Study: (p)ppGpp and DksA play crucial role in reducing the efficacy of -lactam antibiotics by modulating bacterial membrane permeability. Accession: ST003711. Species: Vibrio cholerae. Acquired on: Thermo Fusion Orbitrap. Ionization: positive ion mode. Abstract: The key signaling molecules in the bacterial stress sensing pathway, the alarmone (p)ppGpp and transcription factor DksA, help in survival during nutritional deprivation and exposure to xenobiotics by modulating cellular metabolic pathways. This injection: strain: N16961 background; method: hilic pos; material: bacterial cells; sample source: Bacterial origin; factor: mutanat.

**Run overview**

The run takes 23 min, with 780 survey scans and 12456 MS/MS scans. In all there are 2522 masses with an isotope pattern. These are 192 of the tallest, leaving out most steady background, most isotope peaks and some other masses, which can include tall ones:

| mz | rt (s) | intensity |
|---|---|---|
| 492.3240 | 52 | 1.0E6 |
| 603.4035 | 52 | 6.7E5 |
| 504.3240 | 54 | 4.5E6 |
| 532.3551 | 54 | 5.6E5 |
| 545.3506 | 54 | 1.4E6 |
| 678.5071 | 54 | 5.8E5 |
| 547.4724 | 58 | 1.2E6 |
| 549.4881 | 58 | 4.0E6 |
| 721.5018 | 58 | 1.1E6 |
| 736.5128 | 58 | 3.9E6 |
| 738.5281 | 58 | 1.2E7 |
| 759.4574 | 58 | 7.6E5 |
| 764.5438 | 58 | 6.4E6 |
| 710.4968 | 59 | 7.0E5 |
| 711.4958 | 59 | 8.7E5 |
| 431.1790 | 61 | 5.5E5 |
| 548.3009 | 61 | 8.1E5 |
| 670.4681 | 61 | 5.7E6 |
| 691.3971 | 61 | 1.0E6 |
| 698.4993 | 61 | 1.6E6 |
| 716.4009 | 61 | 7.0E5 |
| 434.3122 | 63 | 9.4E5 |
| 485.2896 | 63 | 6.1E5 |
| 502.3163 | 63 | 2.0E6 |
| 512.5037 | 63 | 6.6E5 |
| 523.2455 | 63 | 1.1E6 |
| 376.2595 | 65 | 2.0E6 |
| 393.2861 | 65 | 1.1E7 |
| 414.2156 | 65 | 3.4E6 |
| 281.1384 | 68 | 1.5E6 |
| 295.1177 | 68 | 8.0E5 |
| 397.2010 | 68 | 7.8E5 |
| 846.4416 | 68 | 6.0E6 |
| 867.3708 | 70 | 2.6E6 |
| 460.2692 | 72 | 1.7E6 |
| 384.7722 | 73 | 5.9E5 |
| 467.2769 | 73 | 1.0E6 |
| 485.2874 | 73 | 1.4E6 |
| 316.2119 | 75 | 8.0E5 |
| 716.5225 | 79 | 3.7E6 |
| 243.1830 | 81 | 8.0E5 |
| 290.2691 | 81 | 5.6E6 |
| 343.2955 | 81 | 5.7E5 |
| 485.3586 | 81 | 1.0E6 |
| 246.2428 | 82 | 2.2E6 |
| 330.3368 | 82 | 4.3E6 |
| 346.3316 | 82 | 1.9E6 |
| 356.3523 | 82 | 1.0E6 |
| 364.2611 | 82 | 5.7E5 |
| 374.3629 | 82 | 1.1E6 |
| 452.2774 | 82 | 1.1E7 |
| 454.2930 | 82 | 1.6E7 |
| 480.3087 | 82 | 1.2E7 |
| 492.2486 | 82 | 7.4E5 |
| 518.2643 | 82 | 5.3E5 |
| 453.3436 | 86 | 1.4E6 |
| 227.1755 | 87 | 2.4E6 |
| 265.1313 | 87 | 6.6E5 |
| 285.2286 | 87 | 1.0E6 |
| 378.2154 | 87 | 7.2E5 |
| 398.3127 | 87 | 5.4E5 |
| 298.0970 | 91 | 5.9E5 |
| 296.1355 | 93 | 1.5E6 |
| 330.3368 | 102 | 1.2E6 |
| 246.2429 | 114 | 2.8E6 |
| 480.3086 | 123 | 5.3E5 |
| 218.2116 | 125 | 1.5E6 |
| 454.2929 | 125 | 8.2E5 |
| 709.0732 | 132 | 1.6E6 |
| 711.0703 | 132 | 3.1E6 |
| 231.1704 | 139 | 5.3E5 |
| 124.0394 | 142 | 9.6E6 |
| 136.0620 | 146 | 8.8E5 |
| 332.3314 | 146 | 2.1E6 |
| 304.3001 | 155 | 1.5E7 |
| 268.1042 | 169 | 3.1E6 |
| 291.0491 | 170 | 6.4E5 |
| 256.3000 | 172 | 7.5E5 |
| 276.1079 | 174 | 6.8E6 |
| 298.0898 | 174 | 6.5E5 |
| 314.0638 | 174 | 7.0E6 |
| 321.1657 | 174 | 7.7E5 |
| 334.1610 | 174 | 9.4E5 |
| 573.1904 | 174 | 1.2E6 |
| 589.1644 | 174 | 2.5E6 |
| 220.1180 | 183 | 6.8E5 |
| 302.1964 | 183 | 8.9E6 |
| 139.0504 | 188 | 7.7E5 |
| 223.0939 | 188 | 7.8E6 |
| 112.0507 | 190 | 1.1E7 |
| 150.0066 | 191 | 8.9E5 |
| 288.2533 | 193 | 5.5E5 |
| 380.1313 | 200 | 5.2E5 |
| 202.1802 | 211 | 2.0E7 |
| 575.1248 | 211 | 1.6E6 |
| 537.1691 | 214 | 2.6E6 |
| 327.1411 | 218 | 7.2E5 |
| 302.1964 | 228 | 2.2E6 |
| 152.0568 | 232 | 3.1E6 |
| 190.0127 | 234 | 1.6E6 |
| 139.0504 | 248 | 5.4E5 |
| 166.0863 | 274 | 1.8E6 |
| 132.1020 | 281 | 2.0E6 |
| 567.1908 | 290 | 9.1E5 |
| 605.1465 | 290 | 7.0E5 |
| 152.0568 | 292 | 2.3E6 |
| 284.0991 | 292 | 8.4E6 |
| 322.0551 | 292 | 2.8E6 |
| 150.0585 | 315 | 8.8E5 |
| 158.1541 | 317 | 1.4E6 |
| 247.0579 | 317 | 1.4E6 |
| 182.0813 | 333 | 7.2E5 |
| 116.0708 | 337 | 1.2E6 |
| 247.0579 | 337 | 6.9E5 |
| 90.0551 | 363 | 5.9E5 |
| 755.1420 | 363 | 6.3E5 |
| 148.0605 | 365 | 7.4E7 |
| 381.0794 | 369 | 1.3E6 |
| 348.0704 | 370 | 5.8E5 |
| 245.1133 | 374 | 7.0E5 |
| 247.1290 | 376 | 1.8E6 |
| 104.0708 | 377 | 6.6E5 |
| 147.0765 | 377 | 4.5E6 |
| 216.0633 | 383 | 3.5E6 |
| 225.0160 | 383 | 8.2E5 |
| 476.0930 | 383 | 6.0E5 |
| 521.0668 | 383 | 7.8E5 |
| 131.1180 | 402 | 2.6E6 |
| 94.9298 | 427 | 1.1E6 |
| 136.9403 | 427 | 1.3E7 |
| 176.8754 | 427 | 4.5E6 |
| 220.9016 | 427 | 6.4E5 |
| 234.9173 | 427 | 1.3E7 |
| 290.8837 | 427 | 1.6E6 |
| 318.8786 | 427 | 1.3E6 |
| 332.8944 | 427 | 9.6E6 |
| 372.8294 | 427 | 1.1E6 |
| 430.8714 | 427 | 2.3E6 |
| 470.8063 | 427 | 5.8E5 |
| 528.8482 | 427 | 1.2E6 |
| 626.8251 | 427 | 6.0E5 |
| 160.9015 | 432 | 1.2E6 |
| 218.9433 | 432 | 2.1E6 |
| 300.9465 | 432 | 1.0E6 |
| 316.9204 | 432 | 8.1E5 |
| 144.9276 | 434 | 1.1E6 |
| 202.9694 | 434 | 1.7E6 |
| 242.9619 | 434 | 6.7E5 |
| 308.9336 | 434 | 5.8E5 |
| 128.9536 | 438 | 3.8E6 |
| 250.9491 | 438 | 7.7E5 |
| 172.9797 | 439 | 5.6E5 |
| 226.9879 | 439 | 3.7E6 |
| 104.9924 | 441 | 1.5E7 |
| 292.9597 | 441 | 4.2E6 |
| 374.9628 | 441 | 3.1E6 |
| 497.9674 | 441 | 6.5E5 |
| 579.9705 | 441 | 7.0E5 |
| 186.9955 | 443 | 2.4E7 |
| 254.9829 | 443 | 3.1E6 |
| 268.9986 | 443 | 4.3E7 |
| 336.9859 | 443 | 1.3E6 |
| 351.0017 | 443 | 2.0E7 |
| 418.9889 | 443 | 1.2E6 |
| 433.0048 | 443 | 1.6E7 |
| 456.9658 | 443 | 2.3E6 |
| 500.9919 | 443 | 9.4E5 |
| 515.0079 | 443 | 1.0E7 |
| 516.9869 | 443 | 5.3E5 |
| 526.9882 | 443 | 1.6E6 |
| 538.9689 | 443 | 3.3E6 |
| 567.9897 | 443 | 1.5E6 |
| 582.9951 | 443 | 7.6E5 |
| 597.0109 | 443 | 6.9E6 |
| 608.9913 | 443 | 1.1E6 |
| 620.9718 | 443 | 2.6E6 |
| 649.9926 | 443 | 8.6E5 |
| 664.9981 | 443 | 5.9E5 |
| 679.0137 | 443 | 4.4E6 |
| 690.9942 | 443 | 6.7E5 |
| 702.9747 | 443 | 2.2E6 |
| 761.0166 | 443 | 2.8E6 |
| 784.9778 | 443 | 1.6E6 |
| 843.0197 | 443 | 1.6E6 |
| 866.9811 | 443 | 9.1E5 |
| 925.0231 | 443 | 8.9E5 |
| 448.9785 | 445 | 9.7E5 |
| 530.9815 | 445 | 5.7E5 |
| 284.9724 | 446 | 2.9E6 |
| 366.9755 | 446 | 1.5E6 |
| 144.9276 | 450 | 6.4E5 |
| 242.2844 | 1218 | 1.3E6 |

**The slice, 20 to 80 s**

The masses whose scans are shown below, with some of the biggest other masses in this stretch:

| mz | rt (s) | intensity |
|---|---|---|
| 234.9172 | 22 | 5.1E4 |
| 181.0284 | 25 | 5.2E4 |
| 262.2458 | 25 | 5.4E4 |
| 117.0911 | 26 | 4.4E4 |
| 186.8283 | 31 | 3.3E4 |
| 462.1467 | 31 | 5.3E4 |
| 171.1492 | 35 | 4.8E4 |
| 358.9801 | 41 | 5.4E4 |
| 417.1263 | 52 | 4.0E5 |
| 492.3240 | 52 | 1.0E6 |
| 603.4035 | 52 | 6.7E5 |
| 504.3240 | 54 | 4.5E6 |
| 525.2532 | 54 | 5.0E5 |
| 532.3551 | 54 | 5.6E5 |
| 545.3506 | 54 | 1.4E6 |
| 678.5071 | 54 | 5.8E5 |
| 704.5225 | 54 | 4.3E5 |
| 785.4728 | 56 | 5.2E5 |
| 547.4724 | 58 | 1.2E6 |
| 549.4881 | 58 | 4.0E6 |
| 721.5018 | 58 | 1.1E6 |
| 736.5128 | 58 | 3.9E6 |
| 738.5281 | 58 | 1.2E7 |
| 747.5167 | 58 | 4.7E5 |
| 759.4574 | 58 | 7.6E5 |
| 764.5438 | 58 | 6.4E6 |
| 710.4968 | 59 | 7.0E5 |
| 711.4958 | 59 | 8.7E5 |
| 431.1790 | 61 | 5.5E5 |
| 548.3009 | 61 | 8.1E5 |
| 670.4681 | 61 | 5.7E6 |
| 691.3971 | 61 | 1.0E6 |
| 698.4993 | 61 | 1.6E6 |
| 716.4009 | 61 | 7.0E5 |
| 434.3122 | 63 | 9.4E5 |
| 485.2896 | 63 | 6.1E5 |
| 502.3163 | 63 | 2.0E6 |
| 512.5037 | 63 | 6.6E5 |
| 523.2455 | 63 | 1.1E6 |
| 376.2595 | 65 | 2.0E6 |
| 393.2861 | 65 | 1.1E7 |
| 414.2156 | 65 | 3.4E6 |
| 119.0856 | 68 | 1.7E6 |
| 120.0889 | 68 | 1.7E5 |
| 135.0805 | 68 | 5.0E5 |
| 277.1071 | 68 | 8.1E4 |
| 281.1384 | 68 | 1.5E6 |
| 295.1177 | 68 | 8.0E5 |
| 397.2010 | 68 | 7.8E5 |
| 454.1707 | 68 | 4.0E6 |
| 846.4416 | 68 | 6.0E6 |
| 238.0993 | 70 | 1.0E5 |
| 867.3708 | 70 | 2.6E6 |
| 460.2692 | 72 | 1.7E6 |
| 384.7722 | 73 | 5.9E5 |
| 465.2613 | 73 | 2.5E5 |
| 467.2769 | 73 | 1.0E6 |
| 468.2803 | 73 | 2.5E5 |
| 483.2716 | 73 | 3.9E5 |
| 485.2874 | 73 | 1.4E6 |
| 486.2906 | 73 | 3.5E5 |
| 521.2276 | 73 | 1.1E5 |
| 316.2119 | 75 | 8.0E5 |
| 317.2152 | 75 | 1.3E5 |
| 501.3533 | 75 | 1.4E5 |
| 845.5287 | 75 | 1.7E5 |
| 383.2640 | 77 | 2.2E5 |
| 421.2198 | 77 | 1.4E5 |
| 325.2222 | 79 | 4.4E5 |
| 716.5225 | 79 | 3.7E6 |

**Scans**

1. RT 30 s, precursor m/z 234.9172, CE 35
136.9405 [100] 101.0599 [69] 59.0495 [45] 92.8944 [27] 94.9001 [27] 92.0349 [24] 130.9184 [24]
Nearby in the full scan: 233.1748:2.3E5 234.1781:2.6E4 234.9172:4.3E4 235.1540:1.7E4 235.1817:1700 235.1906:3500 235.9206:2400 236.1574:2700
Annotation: Neutral losses: H3PO4 to 136.9405. The spectrum may be mixed.

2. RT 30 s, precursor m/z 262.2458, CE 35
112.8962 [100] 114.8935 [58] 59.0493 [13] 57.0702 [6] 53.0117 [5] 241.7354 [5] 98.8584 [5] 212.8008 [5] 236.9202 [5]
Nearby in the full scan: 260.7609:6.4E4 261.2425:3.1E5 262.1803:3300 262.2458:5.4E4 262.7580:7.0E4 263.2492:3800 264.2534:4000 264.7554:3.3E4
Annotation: Ion formula C15H33O3+; adduct and structure open. The selected precursor is its M+1 isotope peak. The spectrum may be mixed.

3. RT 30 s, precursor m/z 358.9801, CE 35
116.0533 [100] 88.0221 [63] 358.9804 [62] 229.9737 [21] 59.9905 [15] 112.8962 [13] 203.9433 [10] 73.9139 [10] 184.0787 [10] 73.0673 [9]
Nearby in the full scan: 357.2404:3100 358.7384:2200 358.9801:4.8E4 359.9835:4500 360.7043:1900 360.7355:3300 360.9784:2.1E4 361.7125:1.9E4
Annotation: Likely aluminium adduct ion: AlC15H8O7S+.

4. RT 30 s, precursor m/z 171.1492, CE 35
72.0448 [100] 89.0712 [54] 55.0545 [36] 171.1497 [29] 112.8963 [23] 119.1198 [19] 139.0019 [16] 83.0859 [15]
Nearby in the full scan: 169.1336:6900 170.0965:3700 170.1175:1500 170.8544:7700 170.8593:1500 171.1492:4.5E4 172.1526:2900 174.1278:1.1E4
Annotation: Tentatively 3-Cyclohexyl-1,1-dimethylurea, CN(C)C(=O)NC1CCCCC1 (C9H18N2O, [M+H]+).
Assigned peaks: m/z 55.0545 C4H7+ loss of C5H12N2O | m/z 72.0448 C3H6NO+ loss of C6H13N | m/z 83.0859 C6H11+ loss of C3H8N2O | m/z 89.0712 C3H9N2O+ loss of C6H10 | m/z 171.1497 C9H19N2O+ precursor
Structure candidates for C9H18N2O [M+H]+, most likely first: 3-Cyclohexyl-1,1-dimethylurea, CN(C)C(=O)NC1CCCCC1, p=0.59 | N,N,4,4,6-pentamethyl-5,6-dihydro-1,3-oxazin-2-amine, CC1CC(C)(C)N=C(N(C)C)O1, p=0.05 | other, p=0.36

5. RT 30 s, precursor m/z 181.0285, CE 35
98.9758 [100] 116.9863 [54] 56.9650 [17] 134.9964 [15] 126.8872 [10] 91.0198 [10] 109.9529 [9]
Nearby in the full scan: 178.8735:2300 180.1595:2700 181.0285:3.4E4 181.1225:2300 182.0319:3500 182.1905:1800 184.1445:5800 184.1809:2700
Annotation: Reads as inorganic or metal-containing ion.

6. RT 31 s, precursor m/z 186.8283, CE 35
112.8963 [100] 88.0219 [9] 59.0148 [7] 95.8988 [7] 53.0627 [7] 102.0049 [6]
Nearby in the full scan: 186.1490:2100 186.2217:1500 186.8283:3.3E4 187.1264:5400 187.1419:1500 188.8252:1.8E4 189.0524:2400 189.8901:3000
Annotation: Reads as inorganic or metal-containing ion.

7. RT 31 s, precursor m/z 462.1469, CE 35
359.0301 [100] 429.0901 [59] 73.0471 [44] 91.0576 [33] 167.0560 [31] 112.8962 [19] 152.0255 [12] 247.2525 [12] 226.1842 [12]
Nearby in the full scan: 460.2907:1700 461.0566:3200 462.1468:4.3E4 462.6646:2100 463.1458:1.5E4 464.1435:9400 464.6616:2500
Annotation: Reads as siloxane background ion.

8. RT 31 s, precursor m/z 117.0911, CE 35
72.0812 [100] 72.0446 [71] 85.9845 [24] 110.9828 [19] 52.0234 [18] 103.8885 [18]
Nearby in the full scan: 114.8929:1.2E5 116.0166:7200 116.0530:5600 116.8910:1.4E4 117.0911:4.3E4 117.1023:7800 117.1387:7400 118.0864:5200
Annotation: Best ion formula, uncertain: C6H13O2+. Possibly formed in the source. Much of the strong signal is not assigned to this ion.

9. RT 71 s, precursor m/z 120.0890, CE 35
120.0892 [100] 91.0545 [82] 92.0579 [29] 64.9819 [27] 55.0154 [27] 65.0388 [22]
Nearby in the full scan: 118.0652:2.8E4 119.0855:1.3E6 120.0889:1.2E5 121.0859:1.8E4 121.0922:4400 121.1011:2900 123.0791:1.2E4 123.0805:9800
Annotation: Ion formula C9H11+; adduct and structure open. The selected precursor is its M+1 isotope peak.

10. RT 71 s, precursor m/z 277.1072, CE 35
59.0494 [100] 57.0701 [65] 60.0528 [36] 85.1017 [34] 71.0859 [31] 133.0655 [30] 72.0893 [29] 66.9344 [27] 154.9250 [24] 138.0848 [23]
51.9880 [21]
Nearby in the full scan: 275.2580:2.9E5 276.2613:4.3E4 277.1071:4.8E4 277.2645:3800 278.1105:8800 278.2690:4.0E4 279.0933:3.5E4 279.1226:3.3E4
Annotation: Best ion formula, uncertain: C15H17O5+.
Assigned peaks: m/z 57.0701 C4H9+ | m/z 59.0494 C3H7O+ | m/z 71.0859 C5H11+ | m/z 133.0655 C9H9O+ loss of C6H8O4

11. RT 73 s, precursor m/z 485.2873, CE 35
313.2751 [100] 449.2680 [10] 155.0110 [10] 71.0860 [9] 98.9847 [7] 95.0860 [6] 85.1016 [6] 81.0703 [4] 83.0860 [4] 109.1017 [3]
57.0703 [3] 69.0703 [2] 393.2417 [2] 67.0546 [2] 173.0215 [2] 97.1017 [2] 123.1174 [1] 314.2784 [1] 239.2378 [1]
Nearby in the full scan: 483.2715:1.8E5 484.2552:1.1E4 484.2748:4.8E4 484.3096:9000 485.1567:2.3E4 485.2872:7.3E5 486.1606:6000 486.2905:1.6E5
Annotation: Level 3: C22H45O9P | [M+H]+ | LPG 16:0 or isomer. Belongs to lysophosphatidylglycerol.
Assigned peaks: m/z 109.1017 C8H13+ | m/z 155.0110 C3H8O5P+ | m/z 173.0215 C3H10O6P+ | m/z 239.2378 C16H31O+ | m/z 313.2751 C19H37O3+ loss of C3H9O6P | m/z 393.2417 C19H38O6P+ loss of C3H8O3 | m/z 449.2680 C22H42O7P+ loss of 2 H2O

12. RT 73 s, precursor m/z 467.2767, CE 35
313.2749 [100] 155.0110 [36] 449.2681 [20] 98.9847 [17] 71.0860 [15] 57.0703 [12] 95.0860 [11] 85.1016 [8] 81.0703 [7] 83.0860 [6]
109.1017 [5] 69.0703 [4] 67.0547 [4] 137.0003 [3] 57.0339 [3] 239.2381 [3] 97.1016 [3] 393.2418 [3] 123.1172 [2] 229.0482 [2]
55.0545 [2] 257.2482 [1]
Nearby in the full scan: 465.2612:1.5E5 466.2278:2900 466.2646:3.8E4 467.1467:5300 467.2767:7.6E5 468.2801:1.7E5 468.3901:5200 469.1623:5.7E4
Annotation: Appears at about the same time as scan 11, and the two masses fit one molecule, C22H45O9P, as [M+H]+ there and [M+H-H2O]+ here. That would make the ion C22H44O8P+.
Assigned peaks: m/z 57.0703 C4H9+ | m/z 67.0547 C5H7+ | m/z 69.0703 C5H9+ | m/z 71.0860 C5H11+ | m/z 81.0703 C6H9+ | m/z 83.0860 C6H11+ | m/z 85.1016 C6H13+ | m/z 95.0860 C7H11+ | m/z 98.9847 H4O4P+ | m/z 109.1017 C8H13+ | m/z 155.0110 C3H8O5P+ | m/z 313.2749 C19H37O3+ loss of C3H7O5P | m/z 449.2681 C22H42O7P+ loss of H2O

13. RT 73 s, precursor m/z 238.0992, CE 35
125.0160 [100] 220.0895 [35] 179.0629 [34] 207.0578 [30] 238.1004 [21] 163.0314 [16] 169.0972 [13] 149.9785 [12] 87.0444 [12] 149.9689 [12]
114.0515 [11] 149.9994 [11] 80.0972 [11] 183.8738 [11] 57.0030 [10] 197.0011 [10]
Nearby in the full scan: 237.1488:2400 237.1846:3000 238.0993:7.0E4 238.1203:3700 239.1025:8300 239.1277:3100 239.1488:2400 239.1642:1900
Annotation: [M+H]+ of C13H16ClNO, probably Ketamine, CNC1(c2ccccc2Cl)CCCCC1=O. This scan alone may not settle the call.
Assigned peaks: m/z 125.0160 C7H6Cl+ chlorobenzyl | m/z 163.0314 C10H8Cl+ loss of C3H9NO | m/z 179.0629 C11H12Cl+ loss of C2H5NO | m/z 207.0578 C12H12ClO+ loss of CH5N | m/z 220.0895 C13H15ClN+ loss of H2O | m/z 238.1004 C13H17ClNO+ precursor
Structure candidates for C13H16ClNO [M+H]+, most likely first: Ketamine, CNC1(c2ccccc2Cl)CCCCC1=O, p=0.89 | other, p=0.11

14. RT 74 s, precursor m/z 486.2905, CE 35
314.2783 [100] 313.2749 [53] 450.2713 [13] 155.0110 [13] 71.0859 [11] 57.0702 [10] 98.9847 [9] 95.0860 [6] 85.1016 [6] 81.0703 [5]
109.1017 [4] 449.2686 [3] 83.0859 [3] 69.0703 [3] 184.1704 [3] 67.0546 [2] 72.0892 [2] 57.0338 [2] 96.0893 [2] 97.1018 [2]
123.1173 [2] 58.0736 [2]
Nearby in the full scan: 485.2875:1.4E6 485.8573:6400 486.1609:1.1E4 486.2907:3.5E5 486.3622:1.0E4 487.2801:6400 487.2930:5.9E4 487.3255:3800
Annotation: Ion formula C22H46O9P+; adduct and structure open. The selected precursor is its M+1 isotope peak.

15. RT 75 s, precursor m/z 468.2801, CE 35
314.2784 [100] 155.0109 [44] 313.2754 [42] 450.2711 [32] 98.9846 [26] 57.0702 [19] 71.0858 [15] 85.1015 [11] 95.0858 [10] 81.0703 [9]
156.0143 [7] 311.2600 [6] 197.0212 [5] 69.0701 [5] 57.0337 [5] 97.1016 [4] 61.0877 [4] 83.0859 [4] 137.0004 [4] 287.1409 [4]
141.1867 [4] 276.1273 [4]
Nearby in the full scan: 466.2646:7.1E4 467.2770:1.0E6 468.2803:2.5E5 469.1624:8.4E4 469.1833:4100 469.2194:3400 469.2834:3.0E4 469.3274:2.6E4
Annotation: Neutral losses: H2O to 450.2711.

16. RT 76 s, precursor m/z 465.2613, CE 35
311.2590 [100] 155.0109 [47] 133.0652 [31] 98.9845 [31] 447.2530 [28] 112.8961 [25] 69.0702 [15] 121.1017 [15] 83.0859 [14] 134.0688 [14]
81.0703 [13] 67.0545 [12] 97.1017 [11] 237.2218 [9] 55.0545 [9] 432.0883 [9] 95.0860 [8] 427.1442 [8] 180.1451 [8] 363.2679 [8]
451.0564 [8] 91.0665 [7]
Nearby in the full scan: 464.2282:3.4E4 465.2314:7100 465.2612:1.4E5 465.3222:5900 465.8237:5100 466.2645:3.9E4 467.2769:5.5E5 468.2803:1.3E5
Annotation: Probably LPG 16:1, C22H43O9P, as [M+H-H2O]+. This ion alone may not settle the call.
Assigned peaks: m/z 55.0545 C4H7+ | m/z 67.0545 C5H7+ | m/z 69.0702 C5H9+ | m/z 81.0703 C6H9+ | m/z 83.0859 C6H11+ | m/z 95.0860 C7H11+ | m/z 97.1017 C7H13+ | m/z 98.9845 H4O4P+ | m/z 121.1017 C9H13+ | m/z 133.0652 C9H9O+ | m/z 155.0109 C3H8O5P+ | m/z 237.2218 C16H29O+ | m/z 311.2590 C19H35O3+ loss of C3H7O5P | m/z 363.2679 C19H40O4P+ loss of C3H2O4 | m/z 447.2530 C22H40O7P+ loss of H2O

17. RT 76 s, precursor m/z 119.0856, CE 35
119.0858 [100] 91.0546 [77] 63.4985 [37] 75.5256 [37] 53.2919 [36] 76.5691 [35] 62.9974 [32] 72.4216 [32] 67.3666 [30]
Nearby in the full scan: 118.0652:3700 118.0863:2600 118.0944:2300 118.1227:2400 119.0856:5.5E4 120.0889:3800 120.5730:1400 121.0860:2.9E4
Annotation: Ion formula C9H11+; adduct and structure open. This scan alone may not settle the call. Much of the strong signal is not assigned to this ion.

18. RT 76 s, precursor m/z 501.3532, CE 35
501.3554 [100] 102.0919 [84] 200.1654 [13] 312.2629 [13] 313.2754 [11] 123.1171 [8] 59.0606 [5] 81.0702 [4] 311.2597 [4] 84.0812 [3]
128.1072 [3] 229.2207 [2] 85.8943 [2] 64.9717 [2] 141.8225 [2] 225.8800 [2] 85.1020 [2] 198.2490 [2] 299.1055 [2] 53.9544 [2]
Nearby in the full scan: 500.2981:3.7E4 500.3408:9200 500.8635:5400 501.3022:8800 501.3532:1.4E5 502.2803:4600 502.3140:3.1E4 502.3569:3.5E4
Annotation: Ranked ion formulas (unconfirmed): C26H49N2O7+ 0.71. Assuming C26H49N2O7+: peaks explained: 313.2754 C19H37O3+, 311.2597 C19H35O3+, 200.1654 C11H22NO2+, 123.1171 C9H15+, 102.0919 C5H12NO+, 81.0702 C6H9+, 59.0606 C2H7N2+.

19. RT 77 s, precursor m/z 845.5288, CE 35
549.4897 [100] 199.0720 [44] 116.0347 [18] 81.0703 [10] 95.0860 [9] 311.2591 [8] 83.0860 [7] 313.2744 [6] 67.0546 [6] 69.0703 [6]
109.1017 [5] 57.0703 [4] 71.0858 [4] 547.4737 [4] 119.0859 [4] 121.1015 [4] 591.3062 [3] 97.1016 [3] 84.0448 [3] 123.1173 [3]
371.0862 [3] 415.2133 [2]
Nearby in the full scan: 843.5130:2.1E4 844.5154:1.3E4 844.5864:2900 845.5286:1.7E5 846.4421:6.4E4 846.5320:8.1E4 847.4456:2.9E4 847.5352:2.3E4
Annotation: Not annotated.

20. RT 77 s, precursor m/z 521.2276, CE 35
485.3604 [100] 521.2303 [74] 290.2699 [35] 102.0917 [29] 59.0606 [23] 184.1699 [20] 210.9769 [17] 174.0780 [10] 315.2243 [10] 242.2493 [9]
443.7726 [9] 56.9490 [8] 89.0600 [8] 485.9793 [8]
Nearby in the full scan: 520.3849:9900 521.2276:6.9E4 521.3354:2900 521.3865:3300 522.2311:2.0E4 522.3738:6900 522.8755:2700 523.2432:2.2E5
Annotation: Ion formula C22H43KO9P+; adduct and structure open. This ion alone may not settle the call. Much of the strong signal is not assigned to this ion.

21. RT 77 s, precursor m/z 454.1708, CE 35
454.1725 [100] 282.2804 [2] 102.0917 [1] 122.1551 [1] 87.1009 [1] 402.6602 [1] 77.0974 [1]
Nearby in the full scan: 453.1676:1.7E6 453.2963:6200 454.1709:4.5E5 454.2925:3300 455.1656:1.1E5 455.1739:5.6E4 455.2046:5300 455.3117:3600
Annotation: Best ion formula, uncertain: C24H30KO6+. The selected precursor is its M+1 isotope peak.

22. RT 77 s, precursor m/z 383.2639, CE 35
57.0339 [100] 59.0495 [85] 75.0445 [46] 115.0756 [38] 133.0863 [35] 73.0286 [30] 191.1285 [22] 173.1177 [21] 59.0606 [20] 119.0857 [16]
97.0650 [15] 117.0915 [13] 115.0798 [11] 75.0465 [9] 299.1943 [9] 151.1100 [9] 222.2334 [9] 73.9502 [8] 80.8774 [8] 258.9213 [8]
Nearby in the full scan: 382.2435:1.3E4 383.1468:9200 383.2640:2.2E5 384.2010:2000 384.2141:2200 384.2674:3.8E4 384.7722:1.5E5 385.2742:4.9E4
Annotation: Likely formula C18H38O8 ([M+H]+, ion C18H39O8+). Likely class: Organooxygen compounds.
Assigned peaks: m/z 57.0339 C3H5O+ | m/z 59.0495 C3H7O+ | m/z 73.0286 C3H5O2+ | m/z 75.0445 C3H7O2+ | m/z 97.0650 C6H9O+ | m/z 115.0756 C6H11O2+ | m/z 117.0915 C6H13O2+ | m/z 119.0857 C9H11+ | m/z 133.0863 C6H13O3+ | m/z 173.1177 C9H17O3+ | m/z 191.1285 C9H19O4+ loss of C9H20O4

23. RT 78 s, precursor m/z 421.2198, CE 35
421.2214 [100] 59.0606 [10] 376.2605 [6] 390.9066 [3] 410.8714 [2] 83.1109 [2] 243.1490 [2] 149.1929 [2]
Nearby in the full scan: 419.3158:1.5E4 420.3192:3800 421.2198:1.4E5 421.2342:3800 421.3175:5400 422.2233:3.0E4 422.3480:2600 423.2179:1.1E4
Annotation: Elutes with scan 22, and together they fit one molecule, C18H38O8, as [M+H]+ there and [M+K]+ here. The ion is then C18H38KO8+.

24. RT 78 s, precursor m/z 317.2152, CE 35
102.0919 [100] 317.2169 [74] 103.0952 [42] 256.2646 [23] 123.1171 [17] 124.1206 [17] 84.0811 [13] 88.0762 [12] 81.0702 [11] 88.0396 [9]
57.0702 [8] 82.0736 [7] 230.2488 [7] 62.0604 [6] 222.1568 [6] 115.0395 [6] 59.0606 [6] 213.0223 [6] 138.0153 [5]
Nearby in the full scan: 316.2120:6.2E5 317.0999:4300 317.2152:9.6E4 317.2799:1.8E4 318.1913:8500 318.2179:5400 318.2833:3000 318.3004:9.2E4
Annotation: Likely formula C16H29NO5 ([M+H]+, ion C16H30NO5+). The selected precursor is its M+1 isotope peak.

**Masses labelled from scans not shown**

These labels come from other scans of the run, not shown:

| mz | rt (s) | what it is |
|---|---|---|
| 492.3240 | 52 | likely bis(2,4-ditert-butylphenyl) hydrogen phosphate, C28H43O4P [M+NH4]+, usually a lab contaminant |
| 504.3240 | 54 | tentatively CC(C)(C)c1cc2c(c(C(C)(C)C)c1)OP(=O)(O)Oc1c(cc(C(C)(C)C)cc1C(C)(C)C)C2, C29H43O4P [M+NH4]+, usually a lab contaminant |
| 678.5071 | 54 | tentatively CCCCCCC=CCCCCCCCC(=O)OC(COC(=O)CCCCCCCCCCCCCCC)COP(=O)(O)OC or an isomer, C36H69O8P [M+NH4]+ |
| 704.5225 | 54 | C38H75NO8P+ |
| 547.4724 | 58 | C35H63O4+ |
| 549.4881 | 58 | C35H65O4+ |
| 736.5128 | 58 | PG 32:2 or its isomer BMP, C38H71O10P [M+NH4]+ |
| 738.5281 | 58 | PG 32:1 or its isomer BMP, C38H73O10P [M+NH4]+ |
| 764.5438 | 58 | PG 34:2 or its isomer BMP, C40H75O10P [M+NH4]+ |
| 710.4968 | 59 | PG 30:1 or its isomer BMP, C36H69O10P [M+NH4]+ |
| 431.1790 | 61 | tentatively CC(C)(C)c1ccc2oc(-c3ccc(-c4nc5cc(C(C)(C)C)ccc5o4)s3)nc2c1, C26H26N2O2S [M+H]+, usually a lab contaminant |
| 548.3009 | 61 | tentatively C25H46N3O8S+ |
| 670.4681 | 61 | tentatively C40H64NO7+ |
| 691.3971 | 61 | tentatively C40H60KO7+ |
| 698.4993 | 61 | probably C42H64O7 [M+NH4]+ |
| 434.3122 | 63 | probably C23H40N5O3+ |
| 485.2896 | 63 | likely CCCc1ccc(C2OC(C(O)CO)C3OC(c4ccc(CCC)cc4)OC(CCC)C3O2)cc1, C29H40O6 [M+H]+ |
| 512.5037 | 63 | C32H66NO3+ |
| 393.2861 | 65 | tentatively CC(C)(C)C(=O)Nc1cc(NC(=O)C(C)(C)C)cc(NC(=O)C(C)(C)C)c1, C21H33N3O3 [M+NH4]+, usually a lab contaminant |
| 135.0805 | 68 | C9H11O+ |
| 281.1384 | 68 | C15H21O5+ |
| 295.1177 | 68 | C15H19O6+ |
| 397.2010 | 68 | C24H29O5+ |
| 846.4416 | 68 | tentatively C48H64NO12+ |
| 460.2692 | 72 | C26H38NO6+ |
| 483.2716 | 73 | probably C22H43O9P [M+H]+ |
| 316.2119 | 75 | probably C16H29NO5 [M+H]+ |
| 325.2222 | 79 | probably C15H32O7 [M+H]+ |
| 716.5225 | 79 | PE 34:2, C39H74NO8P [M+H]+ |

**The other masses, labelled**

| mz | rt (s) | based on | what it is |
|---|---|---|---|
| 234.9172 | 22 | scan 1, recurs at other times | unlabelled (perhaps background, or a peak's tail) |
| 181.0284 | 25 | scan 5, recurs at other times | probably an inorganic or metal-containing ion (perhaps background, or a peak's tail) |
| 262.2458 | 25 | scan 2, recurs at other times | perhaps an isotope peak of C15H33O3+ (perhaps background, or a peak's tail) |
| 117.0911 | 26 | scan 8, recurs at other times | tentatively C6H13O2+ (the spectrum may be mixed) (perhaps background, or a peak's tail) |
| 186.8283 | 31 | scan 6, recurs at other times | probably an inorganic or metal-containing ion (perhaps background, or a peak's tail) |
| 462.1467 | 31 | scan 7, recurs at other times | probably a siloxane background ion (perhaps background, or a peak's tail) |
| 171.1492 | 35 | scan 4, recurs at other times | tentatively 3-Cyclohexyl-1,1-dimethylurea, C9H18N2O [M+H]+ (perhaps background, or a peak's tail) |
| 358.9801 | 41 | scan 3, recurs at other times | probably an aluminium adduct ion (perhaps background, or a peak's tail) |
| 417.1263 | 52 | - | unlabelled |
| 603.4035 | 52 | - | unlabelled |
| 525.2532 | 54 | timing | probably [M+K]+ of the molecule that gives 504.3240 (C29H43O4P), usually a lab contaminant |
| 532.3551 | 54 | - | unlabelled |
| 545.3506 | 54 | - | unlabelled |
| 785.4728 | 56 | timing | probably [M+K]+ of the molecule that gives 764.5438 (PG 34:2 or its isomer BMP) |
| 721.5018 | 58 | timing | probably [M+H]+ of the molecule that gives 738.5281 (PG 32:1 or its isomer BMP) |
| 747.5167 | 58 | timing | probably [M+H]+ of the molecule that gives 764.5438 (PG 34:2 or its isomer BMP) |
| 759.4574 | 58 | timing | probably [M+K]+ of the molecule that gives 738.5281 (PG 32:1 or its isomer BMP) |
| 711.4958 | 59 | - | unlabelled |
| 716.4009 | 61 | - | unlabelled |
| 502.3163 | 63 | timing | probably [M+NH4]+ of the molecule that gives 485.2896 (C29H40O6) |
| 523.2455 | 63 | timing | probably [M+K]+ of the molecule that gives 485.2896 (C29H40O6) |
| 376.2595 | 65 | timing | probably [M+H]+ of the molecule that gives 393.2861 (C21H33N3O3), usually a lab contaminant |
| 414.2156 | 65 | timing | probably [M+K]+ of the molecule that gives 393.2861 (C21H33N3O3), usually a lab contaminant |
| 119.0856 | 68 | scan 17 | probably C9H11+ (the spectrum may be mixed) |
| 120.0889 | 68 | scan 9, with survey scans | probably an isotope peak of 119.0856 |
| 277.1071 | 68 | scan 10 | tentatively C15H17O5+ |
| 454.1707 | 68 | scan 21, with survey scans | probably an isotope peak of 453.1674 |
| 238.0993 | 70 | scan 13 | likely Ketamine, C13H16ClNO [M+H]+ |
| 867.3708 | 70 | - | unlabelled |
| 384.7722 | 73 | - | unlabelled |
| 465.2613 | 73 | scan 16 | likely LPG 16:1, C22H43O9P [M+H-H2O]+ |
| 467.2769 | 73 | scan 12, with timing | probably [M+H-H2O]+ of the molecule that gives 485.2874 (tentatively LPG 16:0 or an isomer) |
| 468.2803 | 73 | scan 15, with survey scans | probably an isotope peak of 467.2769 |
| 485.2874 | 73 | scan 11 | tentatively LPG 16:0 or an isomer, C22H45O9P [M+H]+ |
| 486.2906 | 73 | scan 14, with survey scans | probably an isotope peak of 485.2874 |
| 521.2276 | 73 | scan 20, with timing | probably [M+K]+ of the molecule that gives 483.2716 (C22H43O9P) |
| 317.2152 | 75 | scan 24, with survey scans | probably an isotope peak of 316.2119 |
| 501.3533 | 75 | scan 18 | unlabelled |
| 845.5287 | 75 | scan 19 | unlabelled |
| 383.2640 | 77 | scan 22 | probably C18H38O8 [M+H]+ |
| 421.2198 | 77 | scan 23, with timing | probably [M+K]+ of the molecule that gives 383.2640 (C18H38O8) |

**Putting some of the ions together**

- At 54 s, 2 masses probably come from one molecule, tentatively CC(C)(C)c1cc2c(c(C(C)(C)C)c1)OP(=O)(O)Oc1c(cc(C(C)(C)C)cc1C(C)(C)C)C2 (C29H43O4P), usually a lab contaminant: 504.3240 [M+NH4]+ and 525.2532 [M+K]+.
- At 58 s, 3 masses probably come from one molecule, PG 32:1 or its isomer BMP (C38H73O10P): 738.5281 [M+NH4]+, 721.5018 [M+H]+ and 759.4574 [M+K]+.
- At 58 s, 3 masses probably come from one molecule, PG 34:2 or its isomer BMP (C40H75O10P): 764.5438 [M+NH4]+, 747.5167 [M+H]+ and 785.4728 [M+K]+.
- At 63 s, 3 masses probably come from one molecule, likely CCCc1ccc(C2OC(C(O)CO)C3OC(c4ccc(CCC)cc4)OC(CCC)C3O2)cc1 (C29H40O6): 485.2896 [M+H]+, 502.3163 [M+NH4]+ and 523.2455 [M+K]+.
- At 65 s, 3 masses probably come from one molecule, tentatively CC(C)(C)C(=O)Nc1cc(NC(=O)C(C)(C)C)cc(NC(=O)C(C)(C)C)c1 (C21H33N3O3), usually a lab contaminant: 393.2861 [M+NH4]+, 376.2595 [M+H]+ and 414.2156 [M+K]+.
- At 73 s, 2 masses probably come from one molecule, tentatively LPG 16:0 or an isomer (C22H45O9P): 485.2874 [M+H]+ and 467.2769 [M+H-H2O]+.
- At 73 s, 2 masses probably come from one molecule, C22H43O9P: 483.2716 [M+H]+ and 521.2276 [M+K]+.
- At 77 s, 2 masses probably come from one molecule, C18H38O8: 383.2640 [M+H]+ and 421.2198 [M+K]+.